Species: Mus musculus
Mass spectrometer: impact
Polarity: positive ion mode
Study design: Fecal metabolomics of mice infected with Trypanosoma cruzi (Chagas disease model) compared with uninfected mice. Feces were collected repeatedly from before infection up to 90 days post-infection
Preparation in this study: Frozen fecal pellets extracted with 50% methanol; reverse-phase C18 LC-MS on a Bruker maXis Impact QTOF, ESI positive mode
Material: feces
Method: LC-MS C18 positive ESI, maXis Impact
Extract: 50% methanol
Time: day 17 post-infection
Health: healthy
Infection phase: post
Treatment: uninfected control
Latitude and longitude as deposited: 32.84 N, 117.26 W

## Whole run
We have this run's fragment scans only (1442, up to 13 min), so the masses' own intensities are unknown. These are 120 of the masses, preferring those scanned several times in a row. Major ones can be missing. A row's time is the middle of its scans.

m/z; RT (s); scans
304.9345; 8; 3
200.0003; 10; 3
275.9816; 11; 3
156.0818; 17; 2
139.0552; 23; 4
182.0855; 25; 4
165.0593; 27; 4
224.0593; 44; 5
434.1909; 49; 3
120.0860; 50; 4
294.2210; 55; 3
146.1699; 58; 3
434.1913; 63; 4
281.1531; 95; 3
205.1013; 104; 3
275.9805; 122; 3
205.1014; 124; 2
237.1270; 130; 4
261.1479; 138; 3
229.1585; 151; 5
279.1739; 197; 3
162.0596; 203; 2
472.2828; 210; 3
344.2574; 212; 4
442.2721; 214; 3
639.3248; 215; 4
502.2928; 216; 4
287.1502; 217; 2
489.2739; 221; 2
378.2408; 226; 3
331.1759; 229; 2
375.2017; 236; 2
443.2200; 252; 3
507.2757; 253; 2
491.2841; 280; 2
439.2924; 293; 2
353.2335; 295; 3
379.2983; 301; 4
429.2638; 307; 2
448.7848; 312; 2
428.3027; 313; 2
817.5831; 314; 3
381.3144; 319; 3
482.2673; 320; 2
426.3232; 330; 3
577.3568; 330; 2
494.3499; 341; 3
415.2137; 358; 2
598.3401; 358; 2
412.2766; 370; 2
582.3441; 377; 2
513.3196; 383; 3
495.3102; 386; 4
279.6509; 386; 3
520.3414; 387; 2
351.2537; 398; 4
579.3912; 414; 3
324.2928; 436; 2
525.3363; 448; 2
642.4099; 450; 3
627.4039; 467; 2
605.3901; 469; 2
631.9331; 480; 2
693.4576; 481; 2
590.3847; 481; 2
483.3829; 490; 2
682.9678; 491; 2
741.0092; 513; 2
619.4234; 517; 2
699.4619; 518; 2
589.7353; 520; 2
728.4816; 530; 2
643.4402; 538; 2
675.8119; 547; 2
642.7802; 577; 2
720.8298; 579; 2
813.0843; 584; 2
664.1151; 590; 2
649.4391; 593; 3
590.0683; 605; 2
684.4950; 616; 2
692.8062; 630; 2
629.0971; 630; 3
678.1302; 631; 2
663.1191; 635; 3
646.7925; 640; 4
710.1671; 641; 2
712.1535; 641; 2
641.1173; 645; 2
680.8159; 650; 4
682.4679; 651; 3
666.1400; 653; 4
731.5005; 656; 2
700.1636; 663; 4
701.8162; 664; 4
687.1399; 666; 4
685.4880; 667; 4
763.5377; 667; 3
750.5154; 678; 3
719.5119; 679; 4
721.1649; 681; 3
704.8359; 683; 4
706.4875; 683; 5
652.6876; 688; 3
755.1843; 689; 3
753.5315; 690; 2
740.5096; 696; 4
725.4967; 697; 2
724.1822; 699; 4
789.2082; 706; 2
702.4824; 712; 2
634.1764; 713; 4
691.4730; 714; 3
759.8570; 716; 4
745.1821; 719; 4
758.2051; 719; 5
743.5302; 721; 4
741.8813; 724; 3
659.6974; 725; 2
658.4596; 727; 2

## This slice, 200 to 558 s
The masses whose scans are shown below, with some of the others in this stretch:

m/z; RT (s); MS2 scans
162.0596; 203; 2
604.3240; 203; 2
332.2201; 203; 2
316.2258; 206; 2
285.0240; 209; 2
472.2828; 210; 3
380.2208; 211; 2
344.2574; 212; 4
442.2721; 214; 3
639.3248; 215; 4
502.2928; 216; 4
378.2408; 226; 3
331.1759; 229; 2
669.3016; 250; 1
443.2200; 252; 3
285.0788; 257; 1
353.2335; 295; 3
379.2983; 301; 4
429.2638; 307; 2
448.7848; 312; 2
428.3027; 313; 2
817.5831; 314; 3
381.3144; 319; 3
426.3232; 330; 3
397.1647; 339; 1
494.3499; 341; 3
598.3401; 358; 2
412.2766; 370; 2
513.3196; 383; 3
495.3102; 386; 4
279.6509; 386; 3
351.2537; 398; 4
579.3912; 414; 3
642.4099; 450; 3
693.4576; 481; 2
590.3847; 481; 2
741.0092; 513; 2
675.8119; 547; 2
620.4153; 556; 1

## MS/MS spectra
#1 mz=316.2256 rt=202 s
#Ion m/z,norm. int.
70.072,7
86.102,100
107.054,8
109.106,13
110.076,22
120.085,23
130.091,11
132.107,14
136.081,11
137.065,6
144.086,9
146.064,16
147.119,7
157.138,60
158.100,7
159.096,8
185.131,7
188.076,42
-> Tentative composition C15H30N3O4+. Some main peaks are unassigned, so the spectrum may be mixed.

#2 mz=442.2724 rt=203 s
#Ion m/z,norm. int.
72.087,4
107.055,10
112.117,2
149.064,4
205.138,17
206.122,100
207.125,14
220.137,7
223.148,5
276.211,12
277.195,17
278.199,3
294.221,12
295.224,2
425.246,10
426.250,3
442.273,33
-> Tentative composition C25H36N3O4+. A better scan would help confirm this. Some main peaks are unassigned, so the spectrum may be mixed.

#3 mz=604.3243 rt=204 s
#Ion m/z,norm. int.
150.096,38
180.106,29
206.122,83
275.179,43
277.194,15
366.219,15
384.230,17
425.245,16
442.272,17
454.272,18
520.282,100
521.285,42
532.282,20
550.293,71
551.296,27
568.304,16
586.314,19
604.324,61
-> Losses from the precursor: H2O to 586.314, 2 H2O to 568.304, 3 H2O to 550.293, C6H10O5 to 442.272. Formula candidates: C35H46N3O4S+ 0.13. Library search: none.

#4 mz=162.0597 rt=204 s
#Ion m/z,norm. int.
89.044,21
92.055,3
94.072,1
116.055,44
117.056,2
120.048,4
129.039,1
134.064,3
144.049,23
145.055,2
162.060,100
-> C6H12NO2S+; most likely C6H11NO2S as [M+H]+. No structure assigned. (p = 0.73).
Peak assignments:
- 116.055: C5H10NS+ (loss of CH2O2)
- 120.048: C4H10NOS+ (loss of C2H2O)
- 134.064: C5H12NOS+ (loss of CO)
- 144.049: C6H10NOS+ (loss of H2O)
- 162.060: C6H12NO2S+ precursor

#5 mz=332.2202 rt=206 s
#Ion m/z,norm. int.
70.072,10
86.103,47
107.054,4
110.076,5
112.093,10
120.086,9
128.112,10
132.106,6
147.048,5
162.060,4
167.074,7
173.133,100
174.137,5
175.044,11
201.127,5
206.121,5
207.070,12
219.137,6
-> Tentative composition C15H30N3O5+. (p = 0.68).
Ranked candidates for C15H29N3O5 [M+H]+:
- Ser-Leu-Leu, CC(C)CC(NC(=O)C(CC(C)C)NC(=O)C(N)CO)C(=O)O, p=15%
- Ser-Ile-Ile, CCC(C)C(NC(=O)C(NC(=O)C(N)CO)C(C)CC)C(=O)O, p=4%
- Thr-Val-Leu, CC(C)CC(NC(=O)C(NC(=O)C(N)C(C)O)C(C)C)C(=O)O, p=4%
- Ser-Ile-Leu, CCC(C)C(NC(=O)C(N)CO)C(=O)NC(CC(C)C)C(=O)O, p=4%
- Ser-Leu-Ile, CCC(C)C(NC(=O)C(CC(C)C)NC(=O)C(N)CO)C(=O)O, p=3%
- something else, p=70%
Peak assignments:
- 173.133: C13H17+
- 219.137: C9H19N2O4+ (loss of C6H11NO)

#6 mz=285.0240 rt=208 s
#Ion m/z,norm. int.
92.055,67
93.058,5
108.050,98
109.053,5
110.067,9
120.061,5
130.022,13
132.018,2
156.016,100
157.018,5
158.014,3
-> [M+H]+ of C10H9ClN4O2S, probably Sulfachloropyridazine, Nc1ccc(S(=O)(=O)Nc2ccc(Cl)nn2)cc1. Some main peaks are unassigned, so the spectrum may be mixed.

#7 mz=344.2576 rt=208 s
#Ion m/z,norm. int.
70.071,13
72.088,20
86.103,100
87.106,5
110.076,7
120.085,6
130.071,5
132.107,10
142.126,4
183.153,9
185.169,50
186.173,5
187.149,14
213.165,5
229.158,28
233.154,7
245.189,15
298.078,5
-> C17H34N3O4+; most likely C17H33N3O4 as [M+H]+. No structure assigned. Some main peaks are unassigned, so the spectrum may be mixed.

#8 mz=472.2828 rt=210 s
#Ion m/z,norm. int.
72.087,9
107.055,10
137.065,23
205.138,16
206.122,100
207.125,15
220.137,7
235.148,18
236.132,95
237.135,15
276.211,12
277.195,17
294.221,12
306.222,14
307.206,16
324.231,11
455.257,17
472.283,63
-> Tentative composition C26H38N3O5+. (p = 0.64).
Ranked candidates for C26H37N3O5 [M+H]+:
- COc1cc(CCC(=O)NCCCN(CCCCN)C(=O)CCc2ccc(O)cc2)ccc1O (in silico), p=7%
- COc1cc(CCC(=O)NCCCCNCCCNC(=O)CCc2ccc(O)cc2)ccc1O (in silico), p=3%
- something else, p=90%
Peak assignments:
- 235.148: C18H19+
- 455.257: C26H35N2O5+ (loss of NH3)
- 472.283: C26H38N3O5+ precursor

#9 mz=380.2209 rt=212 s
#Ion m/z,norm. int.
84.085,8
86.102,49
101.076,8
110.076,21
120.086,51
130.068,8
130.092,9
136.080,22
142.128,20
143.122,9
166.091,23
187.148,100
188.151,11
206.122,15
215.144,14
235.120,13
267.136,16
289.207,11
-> Tentative composition C19H30N3O5+.

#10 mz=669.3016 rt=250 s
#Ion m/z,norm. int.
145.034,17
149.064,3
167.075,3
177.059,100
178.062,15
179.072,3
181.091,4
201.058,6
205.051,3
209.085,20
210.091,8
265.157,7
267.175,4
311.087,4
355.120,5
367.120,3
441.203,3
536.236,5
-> Tentative composition C35H45N2O11+. (p = 0.78).
Peak assignments:
- 265.157: C14H21N2O3+
- 355.120: C20H19O6+

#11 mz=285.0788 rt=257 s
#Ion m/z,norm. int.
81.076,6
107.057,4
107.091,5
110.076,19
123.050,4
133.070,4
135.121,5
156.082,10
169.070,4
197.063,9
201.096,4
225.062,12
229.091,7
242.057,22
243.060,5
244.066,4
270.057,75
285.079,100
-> C16H13O5+; most likely C16H12O5 as [M+H]+. No structure assigned.

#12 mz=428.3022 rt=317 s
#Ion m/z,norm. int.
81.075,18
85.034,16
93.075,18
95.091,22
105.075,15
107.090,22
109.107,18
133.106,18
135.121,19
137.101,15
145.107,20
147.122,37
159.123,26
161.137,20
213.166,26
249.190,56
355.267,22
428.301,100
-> Tentative composition C23H42NO6+. A better scan would help confirm this. Some main peaks are unassigned, so the spectrum may be mixed.

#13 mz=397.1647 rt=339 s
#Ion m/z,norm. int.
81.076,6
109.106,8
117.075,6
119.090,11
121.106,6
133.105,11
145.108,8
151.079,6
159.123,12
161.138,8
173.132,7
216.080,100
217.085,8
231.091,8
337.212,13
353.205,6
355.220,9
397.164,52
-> [M+Na]+ of C21H26O6; best candidate, uncertain: C=CCc1cc(OC)c(OC(C)C(O)c2ccc(O)c(OC)c2)c(OC)c1. (p = 0.58).
Ranked candidates for C21H26O6 [M+Na]+:
- C=CCc1cc(OC)c(OC(C)C(O)c2ccc(O)c(OC)c2)c(OC)c1, p=58%
- C=CCc1cc(OC)c(OC(C)C(O)c2cc(O)cc(OC)c2)c(OC)c1, p=9%
- something else, p=33%

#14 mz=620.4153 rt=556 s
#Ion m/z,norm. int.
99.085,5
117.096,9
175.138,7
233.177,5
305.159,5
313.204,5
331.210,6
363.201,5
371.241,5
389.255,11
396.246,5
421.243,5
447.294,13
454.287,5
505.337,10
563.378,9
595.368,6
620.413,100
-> No formula scored well. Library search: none.

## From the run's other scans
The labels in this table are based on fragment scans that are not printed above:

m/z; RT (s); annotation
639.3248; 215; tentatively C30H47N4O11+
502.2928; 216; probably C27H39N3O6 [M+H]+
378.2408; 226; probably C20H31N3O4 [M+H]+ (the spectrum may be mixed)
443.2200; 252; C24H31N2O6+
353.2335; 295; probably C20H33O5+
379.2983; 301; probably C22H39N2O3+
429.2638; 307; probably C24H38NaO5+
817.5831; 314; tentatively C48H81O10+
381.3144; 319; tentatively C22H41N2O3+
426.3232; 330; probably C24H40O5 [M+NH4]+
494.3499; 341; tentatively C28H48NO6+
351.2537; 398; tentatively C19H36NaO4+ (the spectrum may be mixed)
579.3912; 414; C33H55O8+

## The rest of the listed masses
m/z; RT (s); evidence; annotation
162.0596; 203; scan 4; probably C6H11NO2S [M+H]+
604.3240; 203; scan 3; unassigned
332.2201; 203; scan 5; tentatively C15H30N3O5+
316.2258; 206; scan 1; tentatively C15H30N3O4+ (the spectrum may be mixed)
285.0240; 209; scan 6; likely Sulfachloropyridazine, C10H9ClN4O2S [M+H]+ (the spectrum may be mixed), often an added standard
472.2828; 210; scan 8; tentatively C26H38N3O5+
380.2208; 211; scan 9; tentatively C19H30N3O5+
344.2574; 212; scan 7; probably C17H33N3O4 [M+H]+ (the spectrum may be mixed)
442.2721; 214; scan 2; tentatively C25H36N3O4+ (the spectrum may be mixed)
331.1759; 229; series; probably an ethoxylated polymer, one of a series 44.026 Da apart in neutral mass
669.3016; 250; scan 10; tentatively C35H45N2O11+
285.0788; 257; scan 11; probably C16H12O5 [M+H]+
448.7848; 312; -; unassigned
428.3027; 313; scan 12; tentatively C23H42NO6+ (the spectrum may be mixed)
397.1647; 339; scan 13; tentatively C=CCc1cc(OC)c(OC(C)C(O)c2ccc(O)c(OC)c2)c(OC)c1, C21H26O6 [M+Na]+
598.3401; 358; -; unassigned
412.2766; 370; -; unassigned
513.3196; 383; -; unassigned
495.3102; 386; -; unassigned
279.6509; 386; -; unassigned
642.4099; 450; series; probably an ethoxylated polymer, one of a series 44.026 Da apart in neutral mass
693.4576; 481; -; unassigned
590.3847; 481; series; probably an ethoxylated polymer, one of a series 44.026 Da apart in neutral mass
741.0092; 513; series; probably an ethoxylated polymer, one of a series 44.026 Da apart in neutral mass
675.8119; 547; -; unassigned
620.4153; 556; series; probably an ethoxylated polymer, one of a series 44.026 Da apart in neutral mass